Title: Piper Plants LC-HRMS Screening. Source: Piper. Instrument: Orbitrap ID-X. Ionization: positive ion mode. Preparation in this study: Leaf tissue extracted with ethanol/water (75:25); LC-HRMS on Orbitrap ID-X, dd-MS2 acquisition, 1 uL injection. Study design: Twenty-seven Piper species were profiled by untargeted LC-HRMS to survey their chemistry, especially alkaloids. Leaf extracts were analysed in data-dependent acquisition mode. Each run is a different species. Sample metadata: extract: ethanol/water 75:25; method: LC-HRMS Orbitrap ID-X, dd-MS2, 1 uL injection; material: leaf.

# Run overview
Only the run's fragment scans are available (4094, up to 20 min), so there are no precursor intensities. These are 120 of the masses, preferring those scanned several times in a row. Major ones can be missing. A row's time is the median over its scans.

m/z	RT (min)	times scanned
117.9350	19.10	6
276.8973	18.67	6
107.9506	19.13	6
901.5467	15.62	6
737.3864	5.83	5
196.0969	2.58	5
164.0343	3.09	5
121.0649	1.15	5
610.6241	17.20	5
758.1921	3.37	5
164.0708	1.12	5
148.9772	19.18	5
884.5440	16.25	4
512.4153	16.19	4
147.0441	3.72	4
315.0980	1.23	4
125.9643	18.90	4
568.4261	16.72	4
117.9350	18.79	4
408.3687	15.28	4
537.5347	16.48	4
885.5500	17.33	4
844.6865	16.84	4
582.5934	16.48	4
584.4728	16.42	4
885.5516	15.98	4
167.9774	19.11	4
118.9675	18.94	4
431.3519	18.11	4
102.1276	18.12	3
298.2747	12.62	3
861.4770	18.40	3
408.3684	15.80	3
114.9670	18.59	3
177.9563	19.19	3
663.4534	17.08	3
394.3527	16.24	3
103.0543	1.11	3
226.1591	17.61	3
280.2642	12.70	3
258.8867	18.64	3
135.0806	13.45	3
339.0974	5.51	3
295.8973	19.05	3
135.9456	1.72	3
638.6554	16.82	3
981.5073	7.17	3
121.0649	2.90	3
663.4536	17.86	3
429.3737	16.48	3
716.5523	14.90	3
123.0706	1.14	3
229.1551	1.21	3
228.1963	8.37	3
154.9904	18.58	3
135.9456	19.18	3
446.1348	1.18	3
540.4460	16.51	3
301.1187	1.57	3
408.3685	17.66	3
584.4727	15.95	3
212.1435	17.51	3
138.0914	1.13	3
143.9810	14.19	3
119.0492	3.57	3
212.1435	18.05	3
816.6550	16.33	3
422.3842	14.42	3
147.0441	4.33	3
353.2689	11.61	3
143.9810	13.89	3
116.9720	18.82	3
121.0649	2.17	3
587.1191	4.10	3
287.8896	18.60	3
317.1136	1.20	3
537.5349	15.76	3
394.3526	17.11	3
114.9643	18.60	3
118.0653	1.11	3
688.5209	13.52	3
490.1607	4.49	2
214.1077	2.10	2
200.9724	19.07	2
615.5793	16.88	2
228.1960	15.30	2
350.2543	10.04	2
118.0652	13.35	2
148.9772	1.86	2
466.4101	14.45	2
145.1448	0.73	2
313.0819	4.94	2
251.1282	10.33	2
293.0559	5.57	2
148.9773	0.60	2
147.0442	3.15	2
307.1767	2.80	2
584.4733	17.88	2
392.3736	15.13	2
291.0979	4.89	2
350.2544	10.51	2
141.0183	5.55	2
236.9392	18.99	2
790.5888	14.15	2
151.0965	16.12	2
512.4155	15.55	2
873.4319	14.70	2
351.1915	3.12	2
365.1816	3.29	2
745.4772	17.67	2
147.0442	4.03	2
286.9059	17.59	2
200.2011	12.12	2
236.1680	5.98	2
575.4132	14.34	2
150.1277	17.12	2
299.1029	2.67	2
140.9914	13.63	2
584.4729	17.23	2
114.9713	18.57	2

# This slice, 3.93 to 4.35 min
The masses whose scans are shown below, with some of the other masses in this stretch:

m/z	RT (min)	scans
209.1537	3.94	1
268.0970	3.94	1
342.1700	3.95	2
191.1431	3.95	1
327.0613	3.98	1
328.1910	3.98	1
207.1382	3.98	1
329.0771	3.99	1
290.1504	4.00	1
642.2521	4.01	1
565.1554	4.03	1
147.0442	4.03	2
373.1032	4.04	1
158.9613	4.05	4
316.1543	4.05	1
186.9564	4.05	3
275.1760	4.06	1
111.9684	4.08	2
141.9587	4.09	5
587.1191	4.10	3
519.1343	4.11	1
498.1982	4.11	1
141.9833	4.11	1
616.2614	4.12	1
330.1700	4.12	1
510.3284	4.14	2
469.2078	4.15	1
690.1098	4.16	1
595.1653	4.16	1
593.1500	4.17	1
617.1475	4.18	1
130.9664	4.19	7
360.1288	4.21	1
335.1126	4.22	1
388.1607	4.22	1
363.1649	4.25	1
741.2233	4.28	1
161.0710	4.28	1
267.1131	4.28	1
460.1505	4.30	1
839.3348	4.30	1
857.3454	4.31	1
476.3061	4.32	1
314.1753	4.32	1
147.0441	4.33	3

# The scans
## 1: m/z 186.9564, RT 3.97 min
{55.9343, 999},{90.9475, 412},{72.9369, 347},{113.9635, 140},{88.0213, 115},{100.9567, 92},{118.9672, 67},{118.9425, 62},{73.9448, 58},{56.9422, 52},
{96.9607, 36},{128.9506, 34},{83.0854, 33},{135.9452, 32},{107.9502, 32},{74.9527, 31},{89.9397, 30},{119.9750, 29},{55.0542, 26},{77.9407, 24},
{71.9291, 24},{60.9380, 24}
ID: Reads as inorganic or metal-containing ion.

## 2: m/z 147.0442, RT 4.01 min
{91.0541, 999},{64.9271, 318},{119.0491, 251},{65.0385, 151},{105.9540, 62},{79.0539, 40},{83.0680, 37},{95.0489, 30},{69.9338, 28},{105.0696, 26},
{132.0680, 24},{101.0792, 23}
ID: The ion is C9H7O2+.
Peak formulas, by exact mass: 119.0491 = C8H7O+ (CO lost) | 91.0541 = C7H7+ (C2O2 lost) | 65.0385 = C5H5+ (C4H2O2 lost)

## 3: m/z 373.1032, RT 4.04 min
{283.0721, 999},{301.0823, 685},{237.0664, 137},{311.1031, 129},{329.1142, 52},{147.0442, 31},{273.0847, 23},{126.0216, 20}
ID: Formula C18H16N2O7 ([M+H]+), rings plus double bonds: 12. No structure assigned.
Peak formulas, by exact mass: 311.1031 = C17H15N2O4+ (CH2O3 lost) | 301.0823 = C15H13N2O5+ (C3H4O2 lost) | 283.0721 = C15H11N2O4+ (C3H6O3 lost) | 237.0664 = C14H9N2O2+

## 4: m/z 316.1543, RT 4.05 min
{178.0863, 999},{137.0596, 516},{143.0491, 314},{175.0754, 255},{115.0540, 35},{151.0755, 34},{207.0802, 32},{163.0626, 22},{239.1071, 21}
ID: [M+H]+ of C18H21NO4; a weak lead is Norreticuline, COc1ccc(CC2NCCc3cc(OC)c(O)cc32)cc1O or something close to it. Likely class: Isoquinolines and derivatives.
Peak formulas, by exact mass: 178.0863 = C10H12NO2+ | 175.0754 = C11H11O2+ | 143.0491 = C10H7O+ | 137.0596 = C8H9O2+
Possible structures for C18H21NO4 [M+H]+ (probability): Norreticuline, COc1ccc(CC2NCCc3cc(OC)c(O)cc32)cc1O, p=34% | COc1ccc(CC2CNCc3c2ccc(OC)c3O)cc1O, p=4% | nororientaline, COc1cc(CC2NCCc3cc(OC)c(O)cc32)ccc1O, p=4% | Norprotosinomenine, COc1ccc(CC2NCCc3cc(O)c(OC)cc32)cc1O, p=4% | not listed, p=54%

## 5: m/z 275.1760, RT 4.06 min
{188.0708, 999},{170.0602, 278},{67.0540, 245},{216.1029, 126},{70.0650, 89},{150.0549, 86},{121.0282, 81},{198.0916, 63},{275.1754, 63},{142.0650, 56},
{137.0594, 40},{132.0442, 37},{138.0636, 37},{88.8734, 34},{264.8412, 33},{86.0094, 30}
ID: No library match. Candidate ion formulas, none certain: C16H23N2O2+ 0.30. Losses from the precursor: C3H9N to 216.1029. Small ions: 142.0650 C10H8N+, 70.0650 C4H8N+, 67.0540 C5H7+.

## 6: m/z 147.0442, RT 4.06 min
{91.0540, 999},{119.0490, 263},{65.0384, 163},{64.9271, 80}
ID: The ion is C9H7O2+.
Peak formulas, by exact mass: 119.0490 = C8H7O+ (CO lost) | 91.0540 = C7H7+ (C2O2 lost) | 65.0384 = C5H5+ (C4H2O2 lost)

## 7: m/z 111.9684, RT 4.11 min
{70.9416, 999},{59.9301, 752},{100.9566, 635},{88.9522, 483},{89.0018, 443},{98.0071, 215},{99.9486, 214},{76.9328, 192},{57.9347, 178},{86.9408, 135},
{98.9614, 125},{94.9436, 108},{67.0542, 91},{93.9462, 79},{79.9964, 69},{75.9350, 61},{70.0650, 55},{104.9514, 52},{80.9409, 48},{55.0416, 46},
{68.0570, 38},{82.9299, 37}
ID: Reads as inorganic or metal-containing ion.

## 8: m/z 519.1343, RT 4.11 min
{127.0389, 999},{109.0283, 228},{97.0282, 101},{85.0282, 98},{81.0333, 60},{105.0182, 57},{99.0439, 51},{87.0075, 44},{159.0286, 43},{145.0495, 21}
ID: The ion is C21H27O15+.
Peak formulas, by exact mass: 159.0286 = C6H7O5+ | 127.0389 = C6H7O3+ | 109.0283 = C6H5O2+ | 105.0182 = C3H5O4+ | 99.0439 = C5H7O2+ | 97.0282 = C5H5O2+ | 87.0075 = C3H3O3+ | 85.0282 = C4H5O2+ | 81.0333 = C5H5O+

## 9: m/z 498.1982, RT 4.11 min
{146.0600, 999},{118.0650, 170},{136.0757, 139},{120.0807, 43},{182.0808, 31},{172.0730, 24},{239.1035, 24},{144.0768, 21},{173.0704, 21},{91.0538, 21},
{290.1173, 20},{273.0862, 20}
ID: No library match. Formula: undetermined. Small ions: 136.0757 C8H10NO+, 118.0650 C8H8N+.

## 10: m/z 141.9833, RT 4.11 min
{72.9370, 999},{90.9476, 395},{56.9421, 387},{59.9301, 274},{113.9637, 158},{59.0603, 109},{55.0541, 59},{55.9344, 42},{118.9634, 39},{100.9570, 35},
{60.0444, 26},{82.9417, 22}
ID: Reads as inorganic or metal-containing ion.

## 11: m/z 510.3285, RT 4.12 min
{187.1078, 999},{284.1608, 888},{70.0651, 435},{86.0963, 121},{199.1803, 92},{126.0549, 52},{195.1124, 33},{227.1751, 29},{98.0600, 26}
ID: Likely formula C25H43N5O6 ([M+H]+, ion C25H44N5O6+).
Peak formulas, by exact mass: 284.1608 = C13H22N3O4+ | 199.1803 = C11H23N2O+ | 187.1078 = C8H15N2O3+ | 126.0549 = C6H8NO2+ | 86.0963 = C5H12N+ | 70.0651 = C4H8N+
Possible structures for C25H43N5O6 [M+H]+ (probability): CCC(C)C(N)C(=O)NC(C(=O)N1CCCC1C(=O)N1CCCC1C(=O)NC(C)C(=O)O)C(C)CC (in silico), p=4% | CC(C)CC(N)C(=O)NC(CC(C)C)C(=O)N1CCCC1C(=O)N1CCCC1C(=O)NC(C)C(=O)O (in silico), p=4% | CCC(C)C(NC(=O)C(N)CC(C)C)C(=O)N1CCCC1C(=O)N1CCCC1C(=O)NC(C)C(=O)O (in silico), p=4% | not listed, p=88%

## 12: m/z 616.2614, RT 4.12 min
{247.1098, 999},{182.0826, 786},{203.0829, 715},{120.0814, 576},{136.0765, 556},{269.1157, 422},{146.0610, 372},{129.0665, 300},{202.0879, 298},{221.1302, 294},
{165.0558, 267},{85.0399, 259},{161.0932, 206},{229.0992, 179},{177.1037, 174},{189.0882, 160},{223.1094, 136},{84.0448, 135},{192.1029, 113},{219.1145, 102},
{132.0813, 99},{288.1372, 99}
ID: The ion is C28H42NO14+. A better scan would help confirm this.

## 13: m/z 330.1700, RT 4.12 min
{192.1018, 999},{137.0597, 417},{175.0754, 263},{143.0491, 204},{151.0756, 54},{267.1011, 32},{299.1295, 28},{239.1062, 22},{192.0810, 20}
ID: Level 2: Reticuline | C19H23NO4 | [M+H]+ | COc1ccc(CC2c3cc(O)c(OC)cc3CCN2C)cc1O.
Peak formulas, by exact mass: 267.1011 = C17H15O3+ | 239.1062 = C16H15O2+ (C3H9NO2 lost) | 192.1018 = C11H14NO2+ from *C1c2cc(O)c(OC)cc2CCN1C | 175.0754 = C11H11O2+ | 151.0756 = C9H11O2+ | 143.0491 = C10H7O+ | 137.0597 = C8H9O2+ from *Cc1ccc(OC)c(O)c1

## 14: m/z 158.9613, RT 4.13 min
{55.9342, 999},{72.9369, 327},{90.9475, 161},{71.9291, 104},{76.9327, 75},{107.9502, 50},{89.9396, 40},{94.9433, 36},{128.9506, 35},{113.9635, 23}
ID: Reads as salt cluster ion.

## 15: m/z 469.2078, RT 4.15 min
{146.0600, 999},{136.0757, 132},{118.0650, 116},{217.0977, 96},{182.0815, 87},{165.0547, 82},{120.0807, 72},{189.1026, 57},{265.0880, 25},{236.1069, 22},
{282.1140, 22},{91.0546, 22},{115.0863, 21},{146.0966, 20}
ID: Ion formula probably C24H29N4O6+.
Peak formulas, by exact mass: 217.0977 = C12H13N2O2+ | 189.1026 = C11H13N2O+ | 182.0815 = C9H12NO3+ | 165.0547 = C9H9O3+ | 146.0600 = C9H8NO+ | 136.0757 = C8H10NO+ | 120.0807 = C8H10N+ | 118.0650 = C8H8N+

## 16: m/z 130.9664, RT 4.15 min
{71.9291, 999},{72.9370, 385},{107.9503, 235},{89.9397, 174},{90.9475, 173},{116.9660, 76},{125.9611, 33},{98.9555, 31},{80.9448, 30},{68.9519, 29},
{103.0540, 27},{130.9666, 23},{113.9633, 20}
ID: Reads as inorganic or metal-containing ion.

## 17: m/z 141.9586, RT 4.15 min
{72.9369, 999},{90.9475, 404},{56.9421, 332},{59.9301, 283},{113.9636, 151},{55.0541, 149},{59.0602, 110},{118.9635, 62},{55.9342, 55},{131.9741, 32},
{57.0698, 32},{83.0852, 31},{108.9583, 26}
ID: Reads as inorganic or metal-containing ion.

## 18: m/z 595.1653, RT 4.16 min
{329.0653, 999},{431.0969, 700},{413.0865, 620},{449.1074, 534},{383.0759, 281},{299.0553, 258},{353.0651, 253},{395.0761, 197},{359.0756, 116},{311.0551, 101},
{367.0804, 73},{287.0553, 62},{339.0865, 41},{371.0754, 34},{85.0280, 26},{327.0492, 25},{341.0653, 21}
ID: The ion is C27H31O15+.
Peak formulas, by exact mass: 449.1074 = C21H21O11+ | 431.0969 = C21H19O10+ | 413.0865 = C21H17O9+ | 383.0759 = C20H15O8+ | 367.0804 = C20H15O7+ | 359.0756 = C18H15O8+ | 353.0651 = C19H13O7+ | 339.0865 = C19H15O6+ | 329.0653 = C17H13O7+ | 311.0551 = C17H11O6+ | 299.0553 = C16H11O6+ | 287.0553 = C15H11O6+

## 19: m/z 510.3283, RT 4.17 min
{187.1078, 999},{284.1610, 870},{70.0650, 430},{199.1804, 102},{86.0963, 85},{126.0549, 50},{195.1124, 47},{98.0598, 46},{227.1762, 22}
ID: Likely formula C25H43N5O6 ([M+H]+, ion C25H44N5O6+).
Peak formulas, by exact mass: 284.1610 = C13H22N3O4+ | 199.1804 = C11H23N2O+ | 195.1124 = C10H15N2O2+ | 187.1078 = C8H15N2O3+ | 126.0549 = C6H8NO2+ | 98.0598 = C5H8NO+ | 86.0963 = C5H12N+ | 70.0650 = C4H8N+
Possible structures for C25H43N5O6 [M+H]+ (probability): CCC(C)C(N)C(=O)NC(C(=O)N1CCCC1C(=O)N1CCCC1C(=O)NC(C)C(=O)O)C(C)CC (in silico), p=4% | CC(C)CC(N)C(=O)NC(CC(C)C)C(=O)N1CCCC1C(=O)N1CCCC1C(=O)NC(C)C(=O)O (in silico), p=4% | CCC(C)C(NC(=O)C(N)CC(C)C)C(=O)N1CCCC1C(=O)N1CCCC1C(=O)NC(C)C(=O)O (in silico), p=4% | not listed, p=88%

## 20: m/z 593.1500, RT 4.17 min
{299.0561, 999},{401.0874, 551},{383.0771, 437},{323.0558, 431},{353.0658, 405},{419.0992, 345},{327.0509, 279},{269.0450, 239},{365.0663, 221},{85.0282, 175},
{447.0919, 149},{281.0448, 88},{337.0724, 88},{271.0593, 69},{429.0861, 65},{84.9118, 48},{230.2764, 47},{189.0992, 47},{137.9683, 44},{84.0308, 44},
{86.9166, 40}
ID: Likely formula C27H28O15 ([M+H]+, ion C27H29O15+).
Peak formulas, by exact mass: 447.0919 = C21H19O11+ | 429.0861 = C14H21O15+ | 401.0874 = C20H17O9+ | 383.0771 = C20H15O8+ | 365.0663 = C20H13O7+ | 353.0658 = C19H13O7+ | 323.0558 = C18H11O6+ | 281.0448 = C16H9O5+ | 271.0593 = C15H11O5+ | 269.0450 = C15H9O5+ | 85.0282 = C4H5O2+

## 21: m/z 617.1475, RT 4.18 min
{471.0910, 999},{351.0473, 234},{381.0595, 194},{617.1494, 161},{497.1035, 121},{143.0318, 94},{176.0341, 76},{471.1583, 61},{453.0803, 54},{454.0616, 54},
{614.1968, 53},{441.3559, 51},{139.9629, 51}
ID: [M+Na]+ of C27H30O15; a weak lead is Orientin 2''-O-rhamnoside, CC1OC(OC2C(c3c(O)cc(O)c4c(=O)cc(-c5ccc(O)c(O)c5)oc34)OC(CO)C(O)C2O)C(O)C(O)C1O or something close to it.
Peak formulas, by exact mass: 617.1494 = precursor | 497.1035 = C23H22NaO11+ | 453.0803 = C21H18NaO10+ | 381.0595 = C20H13O8+ | 351.0473 = C17H12NaO7+ | 143.0318 = C4H8NaO4+

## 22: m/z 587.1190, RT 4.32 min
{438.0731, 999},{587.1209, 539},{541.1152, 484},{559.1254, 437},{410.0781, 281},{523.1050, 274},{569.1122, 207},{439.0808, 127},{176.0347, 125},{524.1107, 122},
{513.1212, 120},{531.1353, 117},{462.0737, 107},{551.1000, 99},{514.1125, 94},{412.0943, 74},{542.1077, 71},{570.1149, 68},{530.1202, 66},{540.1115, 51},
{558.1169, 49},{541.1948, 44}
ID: Best formula C19H17F3N10O9 as [M+H]+; not identified further.
Peak formulas, by exact mass: 587.1209 = precursor | 559.1254 = C18H18F3N10O8+ (CO lost) | 551.1000 = C19H14F3N10O7+ (2 H2O lost) | 541.1152 = C18H16F3N10O7+ (CH2O2 lost) | 530.1202 = C17H18F2N9O9+ (C2FN lost) | 523.1050 = C18H14F3N10O6+ (CH2O2 + H2O lost) | 514.1125 = C18H18F2N7O9+ (CFN3 lost)

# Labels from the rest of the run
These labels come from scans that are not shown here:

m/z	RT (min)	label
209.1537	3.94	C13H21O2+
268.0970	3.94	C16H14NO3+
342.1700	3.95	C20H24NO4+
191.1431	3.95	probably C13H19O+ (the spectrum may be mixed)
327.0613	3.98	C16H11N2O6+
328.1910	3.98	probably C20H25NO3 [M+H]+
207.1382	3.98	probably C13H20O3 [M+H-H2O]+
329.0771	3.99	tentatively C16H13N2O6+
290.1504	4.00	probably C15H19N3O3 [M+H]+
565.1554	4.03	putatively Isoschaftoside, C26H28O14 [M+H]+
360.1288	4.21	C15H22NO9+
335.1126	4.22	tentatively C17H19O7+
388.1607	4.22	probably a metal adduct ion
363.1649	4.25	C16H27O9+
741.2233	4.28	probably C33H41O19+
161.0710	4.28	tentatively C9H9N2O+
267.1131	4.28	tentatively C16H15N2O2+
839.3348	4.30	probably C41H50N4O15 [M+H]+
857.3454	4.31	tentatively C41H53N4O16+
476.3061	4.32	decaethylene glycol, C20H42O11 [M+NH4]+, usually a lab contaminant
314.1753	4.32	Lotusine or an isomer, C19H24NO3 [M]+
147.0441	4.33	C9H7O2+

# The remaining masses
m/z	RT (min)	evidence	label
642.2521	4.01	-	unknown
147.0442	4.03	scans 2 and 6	C9H7O2+
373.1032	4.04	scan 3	probably C18H16N2O7 [M+H]+
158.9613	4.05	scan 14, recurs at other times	probably a salt cluster ion (perhaps background, or a peak's tail)
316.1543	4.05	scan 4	tentatively Norreticuline or an isomer, C18H21NO4 [M+H]+
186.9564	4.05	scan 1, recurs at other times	probably an inorganic or metal-containing ion (perhaps background, or a peak's tail)
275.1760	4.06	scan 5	unknown
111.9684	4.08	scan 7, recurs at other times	probably an inorganic or metal-containing ion (perhaps background, or a peak's tail)
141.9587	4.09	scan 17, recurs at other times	probably an inorganic or metal-containing ion (perhaps background, or a peak's tail)
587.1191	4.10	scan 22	probably C19H17F3N10O9 [M+H]+
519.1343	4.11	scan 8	C21H27O15+
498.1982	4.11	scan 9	unknown
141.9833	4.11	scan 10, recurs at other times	probably an inorganic or metal-containing ion (perhaps background, or a peak's tail)
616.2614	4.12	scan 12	probably C28H42NO14+
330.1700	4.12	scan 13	putatively Reticuline, C19H23NO4 [M+H]+
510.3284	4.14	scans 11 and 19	probably C25H43N5O6 [M+H]+
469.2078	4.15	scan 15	tentatively C24H29N4O6+
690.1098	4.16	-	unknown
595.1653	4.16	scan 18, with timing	probably [M+H]+ of the molecule that gives 617.1475 (tentatively Orientin 2''-O-rhamnoside or an isomer)
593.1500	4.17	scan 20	probably C27H28O15 [M+H]+
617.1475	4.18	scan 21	tentatively Orientin 2''-O-rhamnoside or an isomer, C27H30O15 [M+Na]+
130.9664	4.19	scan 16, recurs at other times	probably an inorganic or metal-containing ion (perhaps background, or a peak's tail)
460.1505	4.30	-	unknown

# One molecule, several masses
- At 4.18 min, 2 masses probably come from one molecule, tentatively Orientin 2''-O-rhamnoside or an isomer (C27H30O15): 617.1475 [M+Na]+ and 595.1653 [M+H]+.